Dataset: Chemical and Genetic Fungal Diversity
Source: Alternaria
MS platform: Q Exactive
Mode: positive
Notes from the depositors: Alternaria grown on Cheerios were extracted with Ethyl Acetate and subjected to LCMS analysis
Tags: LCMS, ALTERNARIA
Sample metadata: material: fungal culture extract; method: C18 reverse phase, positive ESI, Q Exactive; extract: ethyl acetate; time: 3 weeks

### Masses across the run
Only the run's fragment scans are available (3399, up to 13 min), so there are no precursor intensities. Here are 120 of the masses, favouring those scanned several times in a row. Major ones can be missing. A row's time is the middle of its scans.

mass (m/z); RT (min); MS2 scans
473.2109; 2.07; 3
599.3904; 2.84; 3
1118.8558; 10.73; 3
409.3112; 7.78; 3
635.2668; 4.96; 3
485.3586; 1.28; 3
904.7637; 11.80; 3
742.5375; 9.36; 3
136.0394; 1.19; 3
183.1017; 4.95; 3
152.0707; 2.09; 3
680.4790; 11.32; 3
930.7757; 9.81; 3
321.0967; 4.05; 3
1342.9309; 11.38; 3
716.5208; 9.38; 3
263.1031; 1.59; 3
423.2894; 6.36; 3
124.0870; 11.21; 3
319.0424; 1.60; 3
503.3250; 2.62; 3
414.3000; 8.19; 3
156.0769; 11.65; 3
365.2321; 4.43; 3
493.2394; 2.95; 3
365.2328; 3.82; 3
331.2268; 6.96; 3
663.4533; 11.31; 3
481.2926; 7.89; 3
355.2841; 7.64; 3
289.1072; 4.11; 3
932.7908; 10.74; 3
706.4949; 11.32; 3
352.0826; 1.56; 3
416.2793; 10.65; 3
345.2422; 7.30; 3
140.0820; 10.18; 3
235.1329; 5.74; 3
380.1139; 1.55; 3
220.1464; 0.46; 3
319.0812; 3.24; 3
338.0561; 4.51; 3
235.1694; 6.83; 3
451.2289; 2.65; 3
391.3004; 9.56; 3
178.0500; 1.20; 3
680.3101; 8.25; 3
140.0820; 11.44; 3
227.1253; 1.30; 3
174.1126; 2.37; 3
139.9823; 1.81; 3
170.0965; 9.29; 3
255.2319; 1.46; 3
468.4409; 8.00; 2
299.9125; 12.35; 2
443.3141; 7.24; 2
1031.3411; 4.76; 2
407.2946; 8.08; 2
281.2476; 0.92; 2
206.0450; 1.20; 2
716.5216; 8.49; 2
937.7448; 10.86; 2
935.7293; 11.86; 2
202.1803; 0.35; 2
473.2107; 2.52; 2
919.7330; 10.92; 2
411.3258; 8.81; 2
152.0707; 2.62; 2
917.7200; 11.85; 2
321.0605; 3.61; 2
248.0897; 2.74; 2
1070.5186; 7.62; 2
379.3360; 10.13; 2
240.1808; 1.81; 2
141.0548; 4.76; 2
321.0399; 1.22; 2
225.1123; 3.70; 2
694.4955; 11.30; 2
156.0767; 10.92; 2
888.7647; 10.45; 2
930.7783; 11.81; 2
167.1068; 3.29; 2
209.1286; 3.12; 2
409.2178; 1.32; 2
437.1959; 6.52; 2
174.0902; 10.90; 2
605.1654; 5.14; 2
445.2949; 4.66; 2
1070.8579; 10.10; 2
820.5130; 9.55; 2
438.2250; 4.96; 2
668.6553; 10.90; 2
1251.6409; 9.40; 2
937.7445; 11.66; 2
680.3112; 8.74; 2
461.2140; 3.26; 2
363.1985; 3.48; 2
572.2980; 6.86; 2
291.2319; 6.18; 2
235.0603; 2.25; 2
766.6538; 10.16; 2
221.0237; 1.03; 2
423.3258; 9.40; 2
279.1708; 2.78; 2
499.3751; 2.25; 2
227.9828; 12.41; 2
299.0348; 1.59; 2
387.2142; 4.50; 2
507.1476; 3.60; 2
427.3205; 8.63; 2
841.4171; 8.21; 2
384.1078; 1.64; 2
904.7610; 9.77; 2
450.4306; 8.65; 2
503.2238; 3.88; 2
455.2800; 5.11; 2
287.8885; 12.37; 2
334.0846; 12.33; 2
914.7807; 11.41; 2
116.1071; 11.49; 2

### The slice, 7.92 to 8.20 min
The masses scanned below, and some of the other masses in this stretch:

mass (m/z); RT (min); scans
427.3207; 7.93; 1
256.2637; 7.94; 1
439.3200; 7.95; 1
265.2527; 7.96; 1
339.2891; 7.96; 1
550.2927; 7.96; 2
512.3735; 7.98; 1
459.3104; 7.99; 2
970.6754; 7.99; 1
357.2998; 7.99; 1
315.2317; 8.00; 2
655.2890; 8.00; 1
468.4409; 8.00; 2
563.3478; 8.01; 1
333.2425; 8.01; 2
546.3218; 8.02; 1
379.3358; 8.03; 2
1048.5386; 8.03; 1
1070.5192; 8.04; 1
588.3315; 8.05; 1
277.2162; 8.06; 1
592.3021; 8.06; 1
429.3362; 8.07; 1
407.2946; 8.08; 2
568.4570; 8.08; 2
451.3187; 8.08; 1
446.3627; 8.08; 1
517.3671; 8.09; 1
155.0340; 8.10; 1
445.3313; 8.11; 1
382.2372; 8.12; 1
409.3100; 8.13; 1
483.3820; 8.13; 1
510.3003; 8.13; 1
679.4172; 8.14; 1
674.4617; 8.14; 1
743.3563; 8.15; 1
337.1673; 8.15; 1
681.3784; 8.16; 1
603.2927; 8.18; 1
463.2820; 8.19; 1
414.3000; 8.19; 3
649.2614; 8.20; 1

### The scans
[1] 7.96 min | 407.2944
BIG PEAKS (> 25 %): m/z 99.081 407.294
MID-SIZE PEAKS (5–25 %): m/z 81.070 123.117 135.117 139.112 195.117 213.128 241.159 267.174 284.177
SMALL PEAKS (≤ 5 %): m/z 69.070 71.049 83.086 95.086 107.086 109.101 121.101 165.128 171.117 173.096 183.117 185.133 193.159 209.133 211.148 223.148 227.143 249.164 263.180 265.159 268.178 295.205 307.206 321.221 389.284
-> Ion formula C28H39O2+; adduct and structure open. Confidence 0.98.
Assigned peaks: 407.294: C28H39O2+ precursor; 389.284: C28H37O+; 321.221: C23H29O+; 307.206: C22H27O+; 295.205: C21H27O+; 284.177: C19H24O2+•; 267.174: C19H23O+; 265.159: C19H21O+; 263.180: C20H23+; 249.164: C19H21+; 241.159: C17H21O+; 227.143: C16H19O+; 223.148: C17H19+; 213.128: C15H17O+; 211.148: C16H19+; 209.133: C16H17+; 195.117: C15H15+; 193.159: C13H21O+; 185.133: C14H17+; 183.117: C14H15+; 173.096: C12H13O+; 171.117: C13H15+; 165.128: C11H17O+; 139.112: C9H15O+; 135.117: C10H15+; 123.117: C9H15+; 121.101: C9H13+; 109.101: C8H13+; 107.086: C8H11+; 99.081: C6H11O+; 95.086: C7H11+; 83.086: C6H11+; 81.070: C6H9+; 71.049: C4H7O+; 69.070: C5H9+

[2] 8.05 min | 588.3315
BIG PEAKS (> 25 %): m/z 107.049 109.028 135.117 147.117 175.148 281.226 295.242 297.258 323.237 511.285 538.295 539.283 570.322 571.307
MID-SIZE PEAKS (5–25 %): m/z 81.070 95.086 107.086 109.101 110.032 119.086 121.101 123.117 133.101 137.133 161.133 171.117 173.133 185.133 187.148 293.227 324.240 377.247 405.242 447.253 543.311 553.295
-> Ion formula C36H46NO6+; adduct and structure open. Confidence 0.92.
Assigned peaks: 571.307: C36H43O6+; 570.322: C36H44NO5+; 553.295: C36H41O5+; 543.311: C35H43O5+; 538.295: C35H40NO4+; 511.285: C34H39O4+; 447.253: C29H35O4+; 405.242: C27H33O3+; 377.247: C26H33O2+; 323.237: C23H31O+; 297.258: C22H33+; 295.242: C22H31+; 293.227: C22H29+; 281.226: C21H29+; 187.148: C14H19+; 185.133: C14H17+; 175.148: C13H19+; 173.133: C13H17+; 171.117: C13H15+; 161.133: C12H17+; 147.117: C11H15+; 137.133: C10H17+; 135.117: C10H15+; 133.101: C10H13+; 123.117: C9H15+; 121.101: C9H13+; 119.086: C9H11+; 109.101: C8H13+; 109.028: C6H5O2+; 107.086: C8H11+; 107.049: C7H7O+; 95.086: C7H11+; 81.070: C6H9+

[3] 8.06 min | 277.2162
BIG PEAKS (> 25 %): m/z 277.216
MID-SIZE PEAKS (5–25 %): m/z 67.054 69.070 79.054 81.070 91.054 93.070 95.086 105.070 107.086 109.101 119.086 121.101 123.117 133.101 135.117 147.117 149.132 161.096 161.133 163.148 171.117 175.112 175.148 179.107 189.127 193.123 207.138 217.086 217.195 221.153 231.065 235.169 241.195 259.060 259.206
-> Ion formula C18H29O2+; adduct and structure open. Confidence 1.00.
Assigned peaks: 277.216: C18H29O2+ precursor; 259.206: C18H27O+; 241.195: C18H25+; 235.169: C15H23O2+; 221.153: C14H21O2+; 217.195: C16H25+; 207.138: C13H19O2+; 193.123: C12H17O2+; 189.127: C13H17O+; 179.107: C11H15O2+; 175.148: C13H19+; 175.112: C12H15O+; 163.148: C12H19+; 161.133: C12H17+; 161.096: C11H13O+; 149.132: C11H17+; 147.117: C11H15+; 135.117: C10H15+; 133.101: C10H13+; 123.117: C9H15+; 121.101: C9H13+; 119.086: C9H11+; 109.101: C8H13+; 107.086: C8H11+; 105.070: C8H9+; 95.086: C7H11+; 93.070: C7H9+; 91.054: C7H7+; 81.070: C6H9+; 79.054: C6H7+; 69.070: C5H9+; 67.054: C5H7+

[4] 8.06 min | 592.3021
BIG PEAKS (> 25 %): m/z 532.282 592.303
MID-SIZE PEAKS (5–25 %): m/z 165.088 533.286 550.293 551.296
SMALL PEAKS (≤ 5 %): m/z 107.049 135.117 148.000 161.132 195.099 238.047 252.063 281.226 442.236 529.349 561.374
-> Tentative composition C33H42N3O7+.

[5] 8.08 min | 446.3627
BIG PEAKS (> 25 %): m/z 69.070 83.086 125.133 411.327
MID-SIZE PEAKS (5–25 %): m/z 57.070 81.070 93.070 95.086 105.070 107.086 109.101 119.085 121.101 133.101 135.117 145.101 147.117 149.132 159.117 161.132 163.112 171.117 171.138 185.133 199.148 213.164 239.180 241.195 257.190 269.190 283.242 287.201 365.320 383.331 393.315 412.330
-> Likely formula C28H44O3 ([M+NH4]+, ion C28H48NO3+). Confidence 0.98.
Assigned peaks: 411.327: C28H43O2+; 393.315: C28H41O+; 383.331: C27H43O+; 365.320: C27H41+; 287.201: C19H27O2+; 283.242: C21H31+; 257.190: C18H25O+; 241.195: C18H25+; 239.180: C18H23+; 213.164: C16H21+; 199.148: C15H19+; 185.133: C14H17+; 171.138: C10H19O2+; 171.117: C13H15+; 163.112: C11H15O+; 161.132: C12H17+; 159.117: C12H15+; 149.132: C11H17+; 147.117: C11H15+; 145.101: C11H13+; 135.117: C10H15+; 133.101: C10H13+; 125.133: C9H17+; 121.101: C9H13+; 119.085: C9H11+; 109.101: C8H13+; 107.086: C8H11+; 105.070: C8H9+; 95.086: C7H11+; 93.070: C7H9+; 83.086: C6H11+; 81.070: C6H9+; 69.070: C5H9+; 57.070: C4H9+

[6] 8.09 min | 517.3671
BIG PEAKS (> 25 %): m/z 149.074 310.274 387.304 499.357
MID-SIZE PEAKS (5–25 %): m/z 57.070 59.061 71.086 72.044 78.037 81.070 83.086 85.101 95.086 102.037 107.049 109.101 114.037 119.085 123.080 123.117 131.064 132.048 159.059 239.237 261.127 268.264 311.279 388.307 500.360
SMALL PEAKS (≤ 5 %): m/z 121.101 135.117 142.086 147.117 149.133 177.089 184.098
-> Likely formula C27H52N2O5S ([M+H]+, ion C27H53N2O5S+). Confidence 0.97.
Assigned peaks: 499.357: C27H51N2O4S+; 387.304: C21H43N2O2S+; 310.274: C19H36NO2+; 268.264: C17H34NO+; 239.237: C16H31O+; 184.098: C9H14NO3+; 159.059: C6H11N2OS+; 149.133: C11H17+; 149.074: C5H13N2OS+; 147.117: C11H15+; 142.086: C7H12NO2+; 135.117: C10H15+; 132.048: C5H10NOS+; 131.064: C5H11N2S+; 123.117: C9H15+; 123.080: C8H11O+; 121.101: C9H13+; 119.085: C9H11+; 114.037: C5H8NS+; 109.101: C8H13+; 107.049: C7H7O+; 102.037: C4H8NS+; 95.086: C7H11+; 85.101: C6H13+; 83.086: C6H11+; 81.070: C6H9+; 78.037: C2H8NS+; 72.044: C3H6NO+; 71.086: C5H11+; 59.061: C2H7N2+; 57.070: C4H9+
Ranked candidates for C27H52N2O5S [M+H]+: 14% CCCCCCCCCCCCCCCC(=O)SCCNC(=O)CCNC(=O)C(O)C(C)(C)CO (in silico); 3% CC(C)CCCCCCCCCCCCC(=O)SCCNC(=O)CCNC(=O)C(O)C(C)(C)CO (in silico); 83% none of these

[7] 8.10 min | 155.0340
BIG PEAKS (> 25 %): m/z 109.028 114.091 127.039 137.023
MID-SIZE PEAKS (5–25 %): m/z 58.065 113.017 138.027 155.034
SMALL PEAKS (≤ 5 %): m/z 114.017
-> Likely formula C7H6O4 ([M+H]+, ion C7H7O4+). Confidence 0.99.
Assigned peaks: 155.034: C7H7O4+ precursor; 137.023: C7H5O3+; 127.039: C6H7O3+; 109.028: C6H5O2+
Ranked candidates for C7H6O4 [M+H]+: 8% Xylaric acid, O=C(O)Cc1coccc1=O; 5% 2,3-Dihydroxybenzoic acid, O=C(O)c1cccc(O)c1O; 3% 3,7-Dihydroxytropolone, O=c1c(O)cccc(O)c1O; 84% none of these

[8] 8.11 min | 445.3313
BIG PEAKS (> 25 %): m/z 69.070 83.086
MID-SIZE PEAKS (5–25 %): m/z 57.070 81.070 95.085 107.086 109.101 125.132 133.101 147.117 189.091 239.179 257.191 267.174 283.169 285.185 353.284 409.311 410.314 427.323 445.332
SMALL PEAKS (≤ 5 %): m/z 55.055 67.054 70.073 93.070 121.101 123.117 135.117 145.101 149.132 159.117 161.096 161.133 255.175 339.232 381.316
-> Likely formula C28H44O4 ([M+H]+, ion C28H45O4+). Confidence 0.92.
Assigned peaks: 445.332: C28H45O4+ precursor; 409.311: C28H41O2+; 381.316: C27H41O+; 353.284: C25H37O+; 285.185: C19H25O2+; 257.191: C18H25O+; 239.179: C18H23+; 189.091: C12H13O2+; 159.117: C12H15+; 149.132: C11H17+; 147.117: C11H15+; 145.101: C11H13+; 135.117: C10H15+; 133.101: C10H13+; 125.132: C9H17+; 123.117: C9H15+; 121.101: C9H13+; 109.101: C8H13+; 107.086: C8H11+; 95.085: C7H11+; 93.070: C7H9+; 83.086: C6H11+; 81.070: C6H9+; 69.070: C5H9+; 67.054: C5H7+; 57.070: C4H9+; 55.055: C4H7+
Ranked candidates for C28H44O4 [M+H]+: 32% 3beta,5alpha,9alpha-trihydroxyergosta-7,22-dien-6-one, CC(C)C(C)C=CC(C)C1CCC2C3=CC(=O)C4(O)CC(O)CCC4(C)C3(O)CCC21C; 7% CC(C)C(C)C=CC(C)C1CCC2C1(C)CCC1C23OOC2(C=C3O)CC(O)CCC12C; 4% 5,9-Epidioxy-3-hydroxyergost-7-en-6-one, CC(C)C(C)CCC(C)C1CCC2C3=CC(=O)C45CC(O)CCC4(C)C3(CCC21C)OO5; 3% CC(C)C(C)C=CC(C)C1CCC2C1(C)CCC1C23OOC2(CC(O)CCC12C)C1OC13; 54% none of these

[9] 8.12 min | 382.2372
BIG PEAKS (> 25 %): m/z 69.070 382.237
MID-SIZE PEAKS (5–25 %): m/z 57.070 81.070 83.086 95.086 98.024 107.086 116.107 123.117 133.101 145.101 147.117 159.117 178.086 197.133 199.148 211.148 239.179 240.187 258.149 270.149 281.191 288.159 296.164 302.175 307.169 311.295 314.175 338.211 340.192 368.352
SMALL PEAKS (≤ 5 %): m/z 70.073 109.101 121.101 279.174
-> Ion formula C24H32NO3+; adduct and structure open. Confidence 0.99.
Assigned peaks: 382.237: C24H32NO3+ precursor; 338.211: C22H28NO2+; 314.175: C19H24NO3+; 307.169: C21H23O2+; 302.175: C18H24NO3+; 296.164: C19H22NO2+; 288.159: C17H22NO3+; 281.191: C20H25O+; 279.174: C20H23O+; 270.149: C17H20NO2+; 258.149: C16H20NO2+; 240.187: C18H24+•; 239.179: C18H23+; 211.148: C16H19+; 199.148: C15H19+; 197.133: C15H17+; 178.086: C10H12NO2+; 159.117: C12H15+; 147.117: C11H15+; 145.101: C11H13+; 133.101: C10H13+; 123.117: C9H15+; 121.101: C9H13+; 116.107: C6H14NO+; 109.101: C8H13+; 107.086: C8H11+; 98.024: C4H4NO2+; 95.086: C7H11+; 83.086: C6H11+; 81.070: C6H9+; 69.070: C5H9+; 57.070: C4H9+

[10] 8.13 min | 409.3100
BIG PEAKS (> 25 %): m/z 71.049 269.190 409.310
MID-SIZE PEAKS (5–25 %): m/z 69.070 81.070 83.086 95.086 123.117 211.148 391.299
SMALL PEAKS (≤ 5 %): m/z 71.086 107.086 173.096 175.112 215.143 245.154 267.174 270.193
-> Ion formula C28H41O2+; adduct and structure open. Confidence 0.96. Likely class: Steroids and steroid derivatives. Possibly formed in the source.
Assigned peaks: 409.310: C28H41O2+ precursor; 391.299: C28H39O+; 269.190: C19H25O+; 211.148: C16H19+; 175.112: C12H15O+; 123.117: C9H15+; 95.086: C7H11+; 83.086: C6H11+; 81.070: C6H9+; 71.086: C5H11+; 71.049: C4H7O+; 69.070: C5H9+

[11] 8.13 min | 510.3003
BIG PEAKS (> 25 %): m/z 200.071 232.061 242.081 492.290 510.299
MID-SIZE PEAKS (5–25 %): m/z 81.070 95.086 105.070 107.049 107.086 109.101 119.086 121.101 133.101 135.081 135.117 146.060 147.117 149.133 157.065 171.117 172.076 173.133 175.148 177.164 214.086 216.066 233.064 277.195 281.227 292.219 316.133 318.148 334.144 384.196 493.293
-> Tentative composition C34H40NO3+. This ion alone may not settle the call. Confidence 0.69.
Assigned peaks: 510.299: C34H40NO3+ precursor; 492.290: C34H38NO2+; 384.196: C26H26NO2+; 334.144: C21H20NO3+; 318.148: C21H20NO2+; 316.133: C21H18NO2+; 292.219: C22H28+•; 281.227: C21H29+; 277.195: C21H25+; 242.081: C14H12NO3+; 216.066: C12H10NO3+; 214.086: C13H12NO2+; 200.071: C12H10NO2+; 177.164: C13H21+; 175.148: C13H19+; 173.133: C13H17+; 172.076: C11H10NO+; 171.117: C13H15+; 157.065: C11H9O+; 149.133: C11H17+; 147.117: C11H15+; 146.060: C9H8NO+; 135.117: C10H15+; 135.081: C9H11O+; 133.101: C10H13+; 121.101: C9H13+; 119.086: C9H11+; 109.101: C8H13+; 107.086: C8H11+; 107.049: C7H7O+; 105.070: C8H9+; 95.086: C7H11+; 81.070: C6H9+

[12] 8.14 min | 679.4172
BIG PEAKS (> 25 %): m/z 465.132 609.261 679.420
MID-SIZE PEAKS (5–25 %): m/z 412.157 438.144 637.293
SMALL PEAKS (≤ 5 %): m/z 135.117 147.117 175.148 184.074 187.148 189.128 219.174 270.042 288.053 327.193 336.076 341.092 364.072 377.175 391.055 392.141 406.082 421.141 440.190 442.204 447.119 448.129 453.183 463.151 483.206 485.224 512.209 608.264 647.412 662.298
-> Ion formula C39H60NaO8+; adduct and structure open. This ion alone may not settle the call.

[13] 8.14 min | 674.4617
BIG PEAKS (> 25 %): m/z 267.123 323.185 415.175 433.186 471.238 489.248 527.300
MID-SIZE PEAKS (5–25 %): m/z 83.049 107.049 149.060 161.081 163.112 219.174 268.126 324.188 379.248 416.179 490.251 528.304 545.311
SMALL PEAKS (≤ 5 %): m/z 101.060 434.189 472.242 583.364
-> [M+NH4]+ of C39H60O8, probably CC(C)(C)c1cc(CCC(=O)OCC(CO)(CO)COC(=O)CCc2cc(C(C)(C)C)c(O)c(C(C)(C)C)c2)cc(C(C)(C)C)c1O. Confidence 0.76.
Assigned peaks: 545.311: C31H45O8+; 489.248: C27H37O8+; 433.186: C23H29O8+; 379.248: C22H35O5+; 323.185: C18H27O5+; 267.123: C14H19O5+; 219.174: C15H23O+ (*Cc1cc(C(C)(C)C)c(O)c(C(C)(C)C)c1); 163.112: C11H15O+; 161.081: C7H13O4+; 149.060: C9H9O2+; 107.049: C7H7O+ hydroxybenzyl; 101.060: C5H9O2+; 83.049: C5H7O+
Ranked candidates for C39H60O8 [M+NH4]+: 76% CC(C)(C)c1cc(CCC(=O)OCC(CO)(CO)COC(=O)CCc2cc(C(C)(C)C)c(O)c(C(C)(C)C)c2)cc(C(C)(C)C)c1O; 24% none of these

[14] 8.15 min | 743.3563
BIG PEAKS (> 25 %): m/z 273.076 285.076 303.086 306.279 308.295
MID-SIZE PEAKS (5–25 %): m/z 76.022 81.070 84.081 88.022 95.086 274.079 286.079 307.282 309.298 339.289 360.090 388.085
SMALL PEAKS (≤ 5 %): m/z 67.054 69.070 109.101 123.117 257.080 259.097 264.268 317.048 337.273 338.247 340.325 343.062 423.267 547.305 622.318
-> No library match. Formula: undetermined. Fragments with one fitting formula: 95.086 C7H11+, 84.081 C5H10N+, 81.070 C6H9+.

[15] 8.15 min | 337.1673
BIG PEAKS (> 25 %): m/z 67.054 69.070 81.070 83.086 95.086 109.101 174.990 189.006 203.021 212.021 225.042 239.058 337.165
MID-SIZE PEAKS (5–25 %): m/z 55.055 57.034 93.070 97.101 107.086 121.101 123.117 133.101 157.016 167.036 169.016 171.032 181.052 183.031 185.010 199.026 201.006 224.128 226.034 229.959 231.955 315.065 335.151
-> Reads as metal adduct ion. Confidence 0.54.

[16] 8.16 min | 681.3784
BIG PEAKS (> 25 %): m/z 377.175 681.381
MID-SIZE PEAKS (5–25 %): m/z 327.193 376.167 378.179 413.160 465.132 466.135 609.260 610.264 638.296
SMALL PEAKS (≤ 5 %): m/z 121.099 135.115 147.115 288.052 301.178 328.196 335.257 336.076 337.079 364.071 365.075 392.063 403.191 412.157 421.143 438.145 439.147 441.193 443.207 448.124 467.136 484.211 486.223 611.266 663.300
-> Tentative composition C38H58NaO7S+. This ion alone may not settle the call.

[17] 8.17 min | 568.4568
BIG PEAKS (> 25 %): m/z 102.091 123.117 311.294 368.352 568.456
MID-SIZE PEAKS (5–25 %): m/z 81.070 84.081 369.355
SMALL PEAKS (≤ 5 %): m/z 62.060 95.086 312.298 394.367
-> Likely formula C33H61NO6 ([M+H]+, ion C33H62NO6+). Confidence 0.97.
Assigned peaks: 568.456: C33H62NO6+ precursor; 394.367: C25H48NO2+; 368.352: C23H46NO2+; 311.294: C20H39O2+; 123.117: C9H15+; 102.091: C5H12NO+; 84.081: C5H10N+; 81.070: C6H9+; 62.060: C2H8NO+
Ranked candidates for C33H61NO6 [M+H]+: 22% CCCCCCCCCCCCCCCCCC(=O)OCCN1C(C)(C)CC(OC(=O)CCC(=O)O)CC1(C)C (in silico); 78% none of these

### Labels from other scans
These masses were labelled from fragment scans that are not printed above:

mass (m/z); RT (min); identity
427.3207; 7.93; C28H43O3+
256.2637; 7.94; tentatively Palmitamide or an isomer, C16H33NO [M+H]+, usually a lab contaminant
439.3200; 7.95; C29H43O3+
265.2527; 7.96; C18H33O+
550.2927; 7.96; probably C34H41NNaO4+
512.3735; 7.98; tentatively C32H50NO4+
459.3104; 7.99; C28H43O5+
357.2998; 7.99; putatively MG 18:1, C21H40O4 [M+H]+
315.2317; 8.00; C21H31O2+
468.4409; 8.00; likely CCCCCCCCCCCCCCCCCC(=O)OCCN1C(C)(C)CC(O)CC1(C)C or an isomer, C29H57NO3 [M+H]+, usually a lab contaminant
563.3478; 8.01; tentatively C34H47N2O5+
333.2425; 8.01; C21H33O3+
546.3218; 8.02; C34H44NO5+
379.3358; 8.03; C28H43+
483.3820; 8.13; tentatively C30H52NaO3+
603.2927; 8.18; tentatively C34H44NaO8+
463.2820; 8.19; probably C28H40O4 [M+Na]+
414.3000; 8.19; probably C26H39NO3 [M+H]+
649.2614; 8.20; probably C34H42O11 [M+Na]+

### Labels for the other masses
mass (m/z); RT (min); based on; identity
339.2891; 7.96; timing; probably [M+H-H2O]+ of the molecule that gives 357.2998 (putatively MG 18:1)
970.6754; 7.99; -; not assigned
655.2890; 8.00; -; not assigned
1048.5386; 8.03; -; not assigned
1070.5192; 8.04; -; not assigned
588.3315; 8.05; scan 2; C36H46NO6+
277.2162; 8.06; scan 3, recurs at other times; C18H29O2+ (perhaps background, or a peak's tail)
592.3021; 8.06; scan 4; tentatively C33H42N3O7+
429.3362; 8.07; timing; probably [M+H]+ of the molecule that gives 446.3627 (C28H44O3)
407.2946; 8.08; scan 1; C28H39O2+
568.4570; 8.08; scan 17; probably C33H61NO6 [M+H]+
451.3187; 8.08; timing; probably [M+Na]+ of the molecule that gives 446.3627 (C28H44O3)
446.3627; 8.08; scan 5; probably C28H44O3 [M+NH4]+
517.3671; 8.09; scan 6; probably C27H52N2O5S [M+H]+
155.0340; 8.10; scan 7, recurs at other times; probably C7H6O4 [M+H]+ (perhaps background, or a peak's tail)
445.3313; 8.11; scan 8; probably C28H44O4 [M+H]+
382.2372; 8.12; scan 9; C24H32NO3+
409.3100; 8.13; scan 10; C28H41O2+
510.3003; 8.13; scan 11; tentatively C34H40NO3+
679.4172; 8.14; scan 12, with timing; probably [M+Na]+ of the molecule that gives 674.4617 (C39H60O8), usually a lab contaminant
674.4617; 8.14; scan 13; likely CC(C)(C)c1cc(CCC(=O)OCC(CO)(CO)COC(=O)CCc2cc(C(C)(C)C)c(O)c(C(C)(C)C)c2)cc(C(C)(C)C)c1O, C39H60O8 [M+NH4]+, usually a lab contaminant
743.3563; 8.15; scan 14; not assigned
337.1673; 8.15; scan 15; probably a metal adduct ion
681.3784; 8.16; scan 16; tentatively C38H58NaO7S+

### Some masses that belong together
- At 7.99 min, 2 masses probably come from one molecule, putatively MG 18:1 (C21H40O4): 357.2998 [M+H]+ and 339.2891 [M+H-H2O]+.
- At 8.08 min, 3 masses probably come from one molecule, C28H44O3: 446.3627 [M+NH4]+, 429.3362 [M+H]+ and 451.3187 [M+Na]+.
- At 8.14 min, 2 masses probably come from one molecule, likely CC(C)(C)c1cc(CCC(=O)OCC(CO)(CO)COC(=O)CCc2cc(C(C)(C)C)c(O)c(C(C)(C)C)c2)cc(C(C)(C)C)c1O (C39H60O8), usually a lab contaminant: 674.4617 [M+NH4]+ and 679.4172 [M+Na]+.